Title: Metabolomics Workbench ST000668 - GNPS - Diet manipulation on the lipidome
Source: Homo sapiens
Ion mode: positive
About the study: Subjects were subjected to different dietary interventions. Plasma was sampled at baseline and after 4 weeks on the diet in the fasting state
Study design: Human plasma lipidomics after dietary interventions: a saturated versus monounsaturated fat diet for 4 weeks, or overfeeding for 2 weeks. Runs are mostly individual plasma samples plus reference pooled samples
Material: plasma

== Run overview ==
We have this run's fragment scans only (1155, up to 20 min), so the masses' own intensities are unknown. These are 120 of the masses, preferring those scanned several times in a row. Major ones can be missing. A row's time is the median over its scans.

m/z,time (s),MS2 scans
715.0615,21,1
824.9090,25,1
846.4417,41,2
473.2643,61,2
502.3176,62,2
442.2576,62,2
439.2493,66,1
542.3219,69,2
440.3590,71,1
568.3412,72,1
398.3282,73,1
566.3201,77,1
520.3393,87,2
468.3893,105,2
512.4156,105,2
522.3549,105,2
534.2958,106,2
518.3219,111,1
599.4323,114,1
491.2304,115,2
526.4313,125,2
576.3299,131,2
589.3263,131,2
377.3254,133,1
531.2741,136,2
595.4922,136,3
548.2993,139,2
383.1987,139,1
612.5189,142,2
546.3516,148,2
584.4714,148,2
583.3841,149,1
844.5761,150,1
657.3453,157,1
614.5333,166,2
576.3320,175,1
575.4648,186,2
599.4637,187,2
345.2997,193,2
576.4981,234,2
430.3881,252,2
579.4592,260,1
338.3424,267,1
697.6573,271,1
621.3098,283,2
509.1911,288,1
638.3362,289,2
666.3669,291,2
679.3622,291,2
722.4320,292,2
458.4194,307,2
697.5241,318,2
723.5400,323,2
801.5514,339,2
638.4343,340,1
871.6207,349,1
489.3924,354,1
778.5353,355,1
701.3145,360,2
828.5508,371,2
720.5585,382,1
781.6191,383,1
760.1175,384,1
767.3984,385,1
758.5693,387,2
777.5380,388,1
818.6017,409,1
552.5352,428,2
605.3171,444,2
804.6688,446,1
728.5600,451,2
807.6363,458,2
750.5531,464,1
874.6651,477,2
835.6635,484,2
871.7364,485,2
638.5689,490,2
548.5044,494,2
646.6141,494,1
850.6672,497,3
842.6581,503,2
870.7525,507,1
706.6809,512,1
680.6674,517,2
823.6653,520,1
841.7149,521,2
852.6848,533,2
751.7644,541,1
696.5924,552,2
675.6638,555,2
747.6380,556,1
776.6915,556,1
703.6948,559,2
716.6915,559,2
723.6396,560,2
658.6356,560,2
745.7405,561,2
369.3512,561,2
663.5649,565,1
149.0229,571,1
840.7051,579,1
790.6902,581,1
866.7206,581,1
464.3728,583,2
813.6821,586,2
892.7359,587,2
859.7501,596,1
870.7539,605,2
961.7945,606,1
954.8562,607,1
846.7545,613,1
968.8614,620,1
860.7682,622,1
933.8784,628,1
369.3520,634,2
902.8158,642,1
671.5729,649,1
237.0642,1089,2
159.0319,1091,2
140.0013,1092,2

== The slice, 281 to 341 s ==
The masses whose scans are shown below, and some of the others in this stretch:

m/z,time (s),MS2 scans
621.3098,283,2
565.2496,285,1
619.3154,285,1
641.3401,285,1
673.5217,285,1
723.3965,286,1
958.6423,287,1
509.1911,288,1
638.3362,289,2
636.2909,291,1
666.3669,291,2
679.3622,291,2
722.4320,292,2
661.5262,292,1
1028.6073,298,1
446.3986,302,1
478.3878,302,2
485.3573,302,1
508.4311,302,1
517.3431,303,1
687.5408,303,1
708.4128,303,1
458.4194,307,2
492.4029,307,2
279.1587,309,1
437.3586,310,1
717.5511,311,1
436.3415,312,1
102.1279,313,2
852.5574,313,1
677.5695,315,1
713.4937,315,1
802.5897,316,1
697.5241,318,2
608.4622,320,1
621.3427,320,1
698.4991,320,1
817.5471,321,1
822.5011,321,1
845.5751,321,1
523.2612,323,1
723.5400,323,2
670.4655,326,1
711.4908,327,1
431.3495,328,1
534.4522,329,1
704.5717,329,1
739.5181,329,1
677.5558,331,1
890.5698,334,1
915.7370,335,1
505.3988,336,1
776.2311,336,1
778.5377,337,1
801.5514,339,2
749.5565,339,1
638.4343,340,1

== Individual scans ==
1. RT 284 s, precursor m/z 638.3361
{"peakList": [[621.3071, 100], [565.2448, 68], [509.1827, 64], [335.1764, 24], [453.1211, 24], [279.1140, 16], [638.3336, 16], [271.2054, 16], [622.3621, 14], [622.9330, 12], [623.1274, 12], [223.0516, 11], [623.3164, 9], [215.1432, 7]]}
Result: Best ion formula, uncertain: C33H54NO7P2+.
Possible structures for C33H50O7P2 [M+NH4]+ (probability):
- CC(C)(C)c1ccc(OP2OCC3(CO2)COP(=O)(Oc2ccc(C(C)(C)C)cc2C(C)(C)C)OC3)c(C(C)(C)C)c1 (39%)
- something else (61%)
Fragment ions:
- 215.1432 = C15H19O+
- 223.0516 = C11H12O3P+
- 271.2054 = C19H27O+
- 279.1140 = C15H20O3P+
- 453.1211 = C21H27O7P2+ loss of C12H27N
- 509.1827 = C25H35O7P2+ loss of C8H19N
- 565.2448 = C29H43O7P2+ loss of C4H11N
- 621.3071 = C33H51O7P2+ loss of NH3
- 638.3336 = precursor

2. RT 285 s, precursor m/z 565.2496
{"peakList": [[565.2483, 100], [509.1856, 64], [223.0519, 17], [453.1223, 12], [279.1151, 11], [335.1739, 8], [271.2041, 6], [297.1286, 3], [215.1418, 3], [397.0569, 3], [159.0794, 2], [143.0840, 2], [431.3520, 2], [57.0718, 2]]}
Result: Best ion formula, uncertain: C29H43O7P2+.
Fragment ions:
- 215.1418 = C15H19O+
- 223.0519 = C11H12O3P+
- 271.2041 = C19H27O+
- 297.1286 = C22H17O+
- 335.1739 = C12H33O6P2+
- 453.1223 = C21H27O7P2+ loss of C8H16
- 509.1856 = C25H35O7P2+ loss of C4H8
- 565.2483 = precursor

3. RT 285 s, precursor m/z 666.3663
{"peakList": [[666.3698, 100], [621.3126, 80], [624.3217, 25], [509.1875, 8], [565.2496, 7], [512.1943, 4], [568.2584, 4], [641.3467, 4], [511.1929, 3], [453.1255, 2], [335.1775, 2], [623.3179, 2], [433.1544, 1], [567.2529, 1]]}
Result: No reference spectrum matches. Tentative formulas, best first: C31H56NO14+, score 0.16. Mass differences fit C3H6 to 624.3217.

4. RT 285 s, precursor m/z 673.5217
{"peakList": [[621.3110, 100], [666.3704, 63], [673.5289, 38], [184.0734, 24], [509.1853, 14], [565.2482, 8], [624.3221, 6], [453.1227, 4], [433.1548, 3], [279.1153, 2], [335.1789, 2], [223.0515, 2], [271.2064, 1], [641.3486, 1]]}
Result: Best ion formula, uncertain: C37H74N2O6P+. Some main peaks are unassigned, so the spectrum may be mixed.

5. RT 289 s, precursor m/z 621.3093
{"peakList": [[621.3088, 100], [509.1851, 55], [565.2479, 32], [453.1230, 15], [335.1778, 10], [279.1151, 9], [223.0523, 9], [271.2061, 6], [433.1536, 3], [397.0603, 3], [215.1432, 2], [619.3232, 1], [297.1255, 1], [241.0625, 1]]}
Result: Likely formula C33H50O7P2 ([M+H]+, ion C33H51O7P2+). Class: Benzene and substituted derivatives.
Fragment ions:
- 215.1432 = C15H19O+
- 223.0523 = C11H12O3P+
- 271.2061 = C19H27O+
- 397.0603 = C17H19O7P2+
- 433.1536 = C19H31O7P2+ loss of C14H20
- 453.1230 = C21H27O7P2+ loss of C12H24
- 509.1851 = C25H35O7P2+ loss of C8H16
- 565.2479 = C29H43O7P2+ loss of C4H8
- 621.3088 = precursor

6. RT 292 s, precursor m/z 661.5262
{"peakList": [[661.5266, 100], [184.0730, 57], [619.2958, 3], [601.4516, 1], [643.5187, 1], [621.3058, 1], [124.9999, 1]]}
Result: SM 31:1;O2, C36H73N2O6P, [M+H]+; sphingomyelin by its class-specific fragments.
Fragment ions:
- 184.0730 = C5H15NO4P+
- 661.5266 = precursor

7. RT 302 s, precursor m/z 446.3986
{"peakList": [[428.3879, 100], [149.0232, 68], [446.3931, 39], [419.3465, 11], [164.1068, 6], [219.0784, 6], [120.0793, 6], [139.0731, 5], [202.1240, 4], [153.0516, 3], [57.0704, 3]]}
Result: Best ion formula, uncertain: C29H52NO2+.
Fragment ions:
- 164.1068 = C10H14NO+
- 428.3879 = C29H50NO+ loss of H2O

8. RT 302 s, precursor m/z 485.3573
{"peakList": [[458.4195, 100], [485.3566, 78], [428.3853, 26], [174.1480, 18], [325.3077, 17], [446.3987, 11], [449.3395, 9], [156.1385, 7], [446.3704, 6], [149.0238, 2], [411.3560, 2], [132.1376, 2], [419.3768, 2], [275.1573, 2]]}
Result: Best ion formula, uncertain: C29H50NaO4+. Another ion of the same compound would help confirm this. Some main peaks are unassigned, so the spectrum may be mixed.

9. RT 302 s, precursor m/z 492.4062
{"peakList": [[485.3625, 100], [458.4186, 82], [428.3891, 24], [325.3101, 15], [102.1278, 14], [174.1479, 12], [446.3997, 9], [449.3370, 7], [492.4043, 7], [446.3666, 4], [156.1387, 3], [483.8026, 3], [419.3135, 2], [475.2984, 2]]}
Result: Best ion formula, uncertain: C30H54NO4+. This scan alone may not settle the call. Some main peaks are unassigned, so the spectrum may be mixed.

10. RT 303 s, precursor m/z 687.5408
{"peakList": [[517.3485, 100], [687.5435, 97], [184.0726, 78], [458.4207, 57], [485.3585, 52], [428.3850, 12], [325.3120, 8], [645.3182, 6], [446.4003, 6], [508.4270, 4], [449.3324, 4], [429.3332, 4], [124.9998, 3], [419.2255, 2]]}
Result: Lipid: SM 33:2;O2 (C38H75N2O6P, [M+H]+).
Fragment ions:
- 184.0726 = C5H15NO4P+
- 325.3120 = C21H41O2+
- 446.4003 = C29H52NO2+
- 687.5435 = precursor

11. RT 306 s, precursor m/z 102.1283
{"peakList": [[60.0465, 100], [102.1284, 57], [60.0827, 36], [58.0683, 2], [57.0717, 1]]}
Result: Best ion formula, uncertain: C6H16N+. Some main peaks are unassigned, so the spectrum may be mixed.

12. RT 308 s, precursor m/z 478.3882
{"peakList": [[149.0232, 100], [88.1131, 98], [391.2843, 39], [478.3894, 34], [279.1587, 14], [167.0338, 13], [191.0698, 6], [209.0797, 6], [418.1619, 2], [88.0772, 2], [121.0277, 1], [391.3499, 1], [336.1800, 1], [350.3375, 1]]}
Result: Best ion formula, uncertain: C29H52NO4+.
Fragment ions:
- 88.1131 = C5H14N+
- 149.0232 = C8H5O3+
- 167.0338 = C8H7O4+
- 191.0698 = C11H11O3+
- 209.0797 = C11H13O4+
- 279.1587 = C16H23O4+ loss of C13H29N
- 391.2843 = C24H39O4+ loss of C5H13N
- 478.3894 = precursor

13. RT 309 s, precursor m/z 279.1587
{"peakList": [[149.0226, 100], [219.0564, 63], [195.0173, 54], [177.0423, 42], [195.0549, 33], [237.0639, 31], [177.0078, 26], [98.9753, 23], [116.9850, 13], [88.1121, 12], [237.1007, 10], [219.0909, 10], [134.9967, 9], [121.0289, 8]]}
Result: Likely formula C16H22O4 ([M+H]+, ion C16H23O4+). Some main peaks are unassigned, so the spectrum may be mixed.

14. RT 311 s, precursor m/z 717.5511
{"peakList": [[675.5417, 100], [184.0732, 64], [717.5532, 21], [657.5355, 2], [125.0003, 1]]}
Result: Likely formula C39H77N2O7P ([M+H]+, ion C39H78N2O7P+).
Fragment ions:
- 184.0732 = C5H15NO4P+
- 675.5417 = C37H76N2O6P+ loss of C2H2O
- 717.5532 = precursor

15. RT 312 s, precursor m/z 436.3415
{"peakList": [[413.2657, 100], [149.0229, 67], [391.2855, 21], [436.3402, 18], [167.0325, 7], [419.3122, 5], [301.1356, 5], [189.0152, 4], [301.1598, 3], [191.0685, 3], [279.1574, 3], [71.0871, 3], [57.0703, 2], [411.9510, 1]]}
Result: The ion is C26H46NO4+. This scan alone may not settle the call.

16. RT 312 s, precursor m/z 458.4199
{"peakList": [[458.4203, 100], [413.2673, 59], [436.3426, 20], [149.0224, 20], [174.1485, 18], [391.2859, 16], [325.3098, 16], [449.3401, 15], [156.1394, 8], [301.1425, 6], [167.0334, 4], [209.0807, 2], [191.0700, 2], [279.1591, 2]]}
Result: The ion is C27H56NO4+. This scan alone may not settle the call.

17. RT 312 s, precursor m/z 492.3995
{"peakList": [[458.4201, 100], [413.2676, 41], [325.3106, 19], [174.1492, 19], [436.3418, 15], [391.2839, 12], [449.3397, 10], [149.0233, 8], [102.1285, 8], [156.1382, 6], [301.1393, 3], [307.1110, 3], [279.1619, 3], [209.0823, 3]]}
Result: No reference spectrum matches. No formula scored well. By mass alone: 174.1492 C9H20NO2+, 102.1285 C6H16N+.

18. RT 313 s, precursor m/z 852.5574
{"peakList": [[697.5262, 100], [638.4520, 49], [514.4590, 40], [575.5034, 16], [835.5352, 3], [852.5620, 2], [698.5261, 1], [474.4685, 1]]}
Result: Best ion formula, uncertain: C43H83NO13P+.
Fragment ions:
- 575.5034 = C37H67O4+
- 697.5262 = C40H73O9+ loss of C3H10NO4P
- 852.5620 = precursor

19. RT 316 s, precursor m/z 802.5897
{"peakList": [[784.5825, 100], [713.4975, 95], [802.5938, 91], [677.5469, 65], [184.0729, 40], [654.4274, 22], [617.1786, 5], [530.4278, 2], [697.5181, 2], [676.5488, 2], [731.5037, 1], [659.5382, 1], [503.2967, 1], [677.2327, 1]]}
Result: Best ion formula, uncertain: C44H85NO9P+. This scan alone may not settle the call.
Fragment ions:
- 184.0729 = C5H15NO4P+
- 677.5469 = C38H78O7P+ loss of C6H7NO2
- 713.4975 = C39H72NO8P+•
- 784.5825 = C44H83NO8P+ loss of H2O
- 802.5938 = precursor

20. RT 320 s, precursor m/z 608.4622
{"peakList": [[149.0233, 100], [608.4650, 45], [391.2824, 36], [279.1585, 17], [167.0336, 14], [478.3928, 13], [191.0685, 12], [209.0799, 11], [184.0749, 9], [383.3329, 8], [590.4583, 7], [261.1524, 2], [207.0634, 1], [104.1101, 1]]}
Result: Likely formula C32H66NO7P ([M+H]+, ion C32H67NO7P+). This scan alone may not settle the call.
Fragment ions:
- 149.0233 = C8H5O3+
- 167.0336 = C8H7O4+
- 184.0749 = C12H10NO+
- 209.0799 = C11H13O4+
- 279.1585 = C16H23O4+
- 608.4650 = precursor

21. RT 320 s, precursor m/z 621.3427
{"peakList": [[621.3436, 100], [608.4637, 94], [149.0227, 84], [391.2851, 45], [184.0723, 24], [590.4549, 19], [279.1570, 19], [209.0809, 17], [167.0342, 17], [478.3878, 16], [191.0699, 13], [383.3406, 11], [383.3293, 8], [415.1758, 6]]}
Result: Reads as siloxane background ion. This scan alone may not settle the call.

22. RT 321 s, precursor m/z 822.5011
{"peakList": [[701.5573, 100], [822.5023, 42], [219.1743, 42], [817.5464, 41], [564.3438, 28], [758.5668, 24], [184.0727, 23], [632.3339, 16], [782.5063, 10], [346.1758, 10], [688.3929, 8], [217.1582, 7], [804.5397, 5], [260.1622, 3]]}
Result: Best ion formula, uncertain: C48H69N3NaO7+. Another ion of the same compound would help confirm this.

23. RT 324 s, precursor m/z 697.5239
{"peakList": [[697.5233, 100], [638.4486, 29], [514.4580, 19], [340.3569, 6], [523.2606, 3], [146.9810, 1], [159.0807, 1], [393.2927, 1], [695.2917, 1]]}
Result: Lipid SM 32:1;O2 (C37H75N2O6P, [M+Na]+); chains and positions are not fixed.
Fragment ions:
- 340.3569 = C22H46NO+
- 514.4580 = C32H61NNaO2+ loss of C5H14NO4P
- 638.4486 = C34H66NNaO6P+ loss of C3H9N
- 697.5233 = precursor

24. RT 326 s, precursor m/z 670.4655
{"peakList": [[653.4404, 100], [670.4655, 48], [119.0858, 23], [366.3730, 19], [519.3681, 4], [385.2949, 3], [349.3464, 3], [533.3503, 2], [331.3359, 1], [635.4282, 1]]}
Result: Likely formula C40H60O7 ([M+NH4]+, ion C40H64NO7+).
Fragment ions:
- 119.0858 = C9H11+
- 366.3730 = C24H48NO+
- 653.4404 = C40H61O7+ loss of NH3
- 670.4655 = precursor

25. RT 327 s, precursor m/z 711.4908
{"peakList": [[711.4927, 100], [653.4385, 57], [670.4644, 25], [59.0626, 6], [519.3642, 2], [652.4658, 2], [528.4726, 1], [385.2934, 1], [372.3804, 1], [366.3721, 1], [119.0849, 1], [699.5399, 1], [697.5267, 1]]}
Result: Best ion formula, uncertain: C42H67N2O7+. Another ion of the same compound would help confirm this.
Fragment ions:
- 653.4385 = C40H61O7+ loss of C2H6N2
- 670.4644 = C40H64NO7+ loss of C2H3N
- 711.4927 = precursor

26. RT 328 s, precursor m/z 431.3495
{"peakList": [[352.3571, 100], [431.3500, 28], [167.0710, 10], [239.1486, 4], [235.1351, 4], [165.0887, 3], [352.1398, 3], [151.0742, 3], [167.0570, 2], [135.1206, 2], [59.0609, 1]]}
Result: Best ion formula, uncertain: C28H47O3+. This scan alone may not settle the call. Some main peaks are unassigned, so the spectrum may be mixed.

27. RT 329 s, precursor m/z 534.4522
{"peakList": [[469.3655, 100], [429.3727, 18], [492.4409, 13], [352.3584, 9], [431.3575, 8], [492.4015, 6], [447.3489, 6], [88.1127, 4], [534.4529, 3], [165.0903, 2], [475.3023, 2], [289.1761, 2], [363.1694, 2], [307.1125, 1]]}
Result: Best ion formula, uncertain: C33H60NO4+. This scan alone may not settle the call. Some main peaks are unassigned, so the spectrum may be mixed.

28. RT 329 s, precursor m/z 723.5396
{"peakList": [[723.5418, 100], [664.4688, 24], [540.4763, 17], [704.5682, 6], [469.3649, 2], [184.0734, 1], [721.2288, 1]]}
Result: Likely formula C39H77N2O6P ([M+Na]+, ion C39H77N2NaO6P+). Class: Sphingolipids.
Fragment ions:
- 664.4688 = C36H68NNaO6P+ loss of C3H9N
- 723.5418 = precursor

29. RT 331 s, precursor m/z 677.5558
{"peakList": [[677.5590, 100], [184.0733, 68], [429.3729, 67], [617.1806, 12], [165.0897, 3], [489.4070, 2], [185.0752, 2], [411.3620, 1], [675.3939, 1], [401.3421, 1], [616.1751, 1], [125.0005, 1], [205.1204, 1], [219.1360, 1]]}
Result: Lipid: SM 32:0;O2 (C37H77N2O6P, [M+H]+).
Fragment ions:
- 184.0733 = C5H15NO4P+
- 677.5590 = precursor

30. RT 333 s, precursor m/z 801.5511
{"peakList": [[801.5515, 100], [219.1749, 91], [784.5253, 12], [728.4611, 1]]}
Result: Best ion formula, uncertain: C48H73N4O6+.
Fragment ions:
- 219.1749 = C15H23O+
- 784.5253 = C48H70N3O6+ loss of NH3
- 801.5515 = precursor

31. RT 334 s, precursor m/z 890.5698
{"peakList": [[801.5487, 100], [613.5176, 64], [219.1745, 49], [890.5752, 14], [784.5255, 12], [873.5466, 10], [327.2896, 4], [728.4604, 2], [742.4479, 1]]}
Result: PI 37:4, C46H81O13P, [M+NH4]+; phosphatidylinositol by its class-specific fragments. Only the total of carbons and double bonds is known.
Fragment ions:
- 219.1745 = C15H23O+
- 613.5176 = C40H69O4+
- 784.5255 = C43H77O10P+•
- 801.5487 = C40H82O13P+ loss of C6H3N
- 873.5466 = C46H82O13P+ loss of NH3
- 890.5752 = precursor

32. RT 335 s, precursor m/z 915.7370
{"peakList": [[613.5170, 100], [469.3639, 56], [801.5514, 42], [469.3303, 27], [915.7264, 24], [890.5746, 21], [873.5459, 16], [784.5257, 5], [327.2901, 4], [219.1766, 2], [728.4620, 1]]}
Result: Best ion formula, uncertain: C58H100NaO6+. Another ion of the same compound would help confirm this.
Fragment ions:
- 327.2901 = C20H39O3+
- 469.3639 = C29H50NaO3+

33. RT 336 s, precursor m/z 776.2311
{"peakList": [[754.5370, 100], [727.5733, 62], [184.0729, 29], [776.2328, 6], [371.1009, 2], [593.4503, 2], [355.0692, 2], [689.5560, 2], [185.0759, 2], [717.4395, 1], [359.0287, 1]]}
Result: Reads as siloxane background ion. This scan alone may not settle the call.

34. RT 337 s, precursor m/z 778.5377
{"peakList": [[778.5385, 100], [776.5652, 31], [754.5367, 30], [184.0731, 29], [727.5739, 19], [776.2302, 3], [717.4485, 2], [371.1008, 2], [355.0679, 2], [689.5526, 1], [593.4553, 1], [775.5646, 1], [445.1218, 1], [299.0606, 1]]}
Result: Fragments are those of a phosphatidylcholine. Mass fits PC 36:6, C44H76NO8P, as [M+H]+.
Fragment ions:
- 184.0731 = C5H15NO4P+
- 778.5385 = precursor

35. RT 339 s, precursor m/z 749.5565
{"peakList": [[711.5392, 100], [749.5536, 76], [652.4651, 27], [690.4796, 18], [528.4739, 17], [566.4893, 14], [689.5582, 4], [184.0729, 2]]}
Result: Likely formula C41H79N2O6P ([M+Na]+, ion C41H79N2NaO6P+). Class: Sphingolipids. This scan alone may not settle the call.
Fragment ions:
- 528.4739 = C33H63NNaO2+
- 652.4651 = C35H68NNaO6P+ loss of C6H11N
- 690.4796 = C38H70NNaO6P+ loss of C3H9N
- 749.5536 = precursor

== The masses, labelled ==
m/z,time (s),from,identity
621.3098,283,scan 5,probably C33H50O7P2 [M+H]+
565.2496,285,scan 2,tentatively C29H43O7P2+
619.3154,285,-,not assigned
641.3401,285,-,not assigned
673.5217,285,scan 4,tentatively C37H74N2O6P+ (the spectrum may be mixed)
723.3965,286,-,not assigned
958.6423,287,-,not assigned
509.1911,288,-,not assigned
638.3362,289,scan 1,tentatively C33H54NO7P2+
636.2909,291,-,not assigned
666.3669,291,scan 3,not assigned
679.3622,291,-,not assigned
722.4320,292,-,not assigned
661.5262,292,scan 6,"SM 31:1;O2, C36H73N2O6P [M+H]+"
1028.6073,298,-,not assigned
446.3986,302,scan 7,tentatively C29H52NO2+
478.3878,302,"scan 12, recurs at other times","tentatively C29H52NO4+ (perhaps background, or a peak's tail)"
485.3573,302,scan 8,tentatively C29H50NaO4+ (the spectrum may be mixed)
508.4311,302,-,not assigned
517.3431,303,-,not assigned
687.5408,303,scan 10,"SM 33:2;O2, C38H75N2O6P [M+H]+"
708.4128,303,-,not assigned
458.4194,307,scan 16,probably C27H56NO4+
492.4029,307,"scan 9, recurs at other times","tentatively C30H54NO4+ (the spectrum may be mixed) (perhaps background, or a peak's tail)"
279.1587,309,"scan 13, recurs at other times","probably C16H22O4 [M+H]+ (the spectrum may be mixed) (perhaps background, or a peak's tail)"
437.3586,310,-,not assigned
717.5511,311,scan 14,probably C39H77N2O7P [M+H]+
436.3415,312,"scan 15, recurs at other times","probably C26H46NO4+ (perhaps background, or a peak's tail)"
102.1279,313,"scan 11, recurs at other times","tentatively C6H16N+ (the spectrum may be mixed) (perhaps background, or a peak's tail)"
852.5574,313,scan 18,tentatively C43H83NO13P+
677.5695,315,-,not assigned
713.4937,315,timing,probably [M+K]+ of the molecule that gives 697.5241 (SM 32:1;O2)
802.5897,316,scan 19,tentatively C44H85NO9P+
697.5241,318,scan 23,"SM 32:1;O2, C37H75N2O6P [M+Na]+"
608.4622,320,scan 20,probably C32H66NO7P [M+H]+
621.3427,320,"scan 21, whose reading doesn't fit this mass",not assigned
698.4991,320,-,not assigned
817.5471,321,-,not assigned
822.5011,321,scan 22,tentatively C48H69N3NaO7+
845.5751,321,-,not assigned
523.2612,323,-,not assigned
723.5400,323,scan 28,probably C39H77N2O6P [M+Na]+
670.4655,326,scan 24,probably C40H60O7 [M+NH4]+
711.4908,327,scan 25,tentatively C42H67N2O7+
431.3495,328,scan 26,tentatively C28H47O3+ (the spectrum may be mixed)
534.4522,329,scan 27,tentatively C33H60NO4+ (the spectrum may be mixed)
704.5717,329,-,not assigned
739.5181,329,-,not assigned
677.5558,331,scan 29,"SM 32:0;O2, C37H77N2O6P [M+H]+"
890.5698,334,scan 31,"PI 37:4, C46H81O13P [M+NH4]+"
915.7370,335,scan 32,tentatively C58H100NaO6+
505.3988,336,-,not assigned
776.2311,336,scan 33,probably a siloxane background ion
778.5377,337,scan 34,"PC 36:6, C44H76NO8P [M+H]+"
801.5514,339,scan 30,tentatively C48H73N4O6+
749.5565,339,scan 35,probably C41H79N2O6P [M+Na]+
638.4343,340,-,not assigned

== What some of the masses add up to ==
- At 318 s, 2 masses probably come from one molecule, SM 32:1;O2 (C37H75N2O6P): 697.5241 [M+Na]+ and 713.4937 [M+K]+.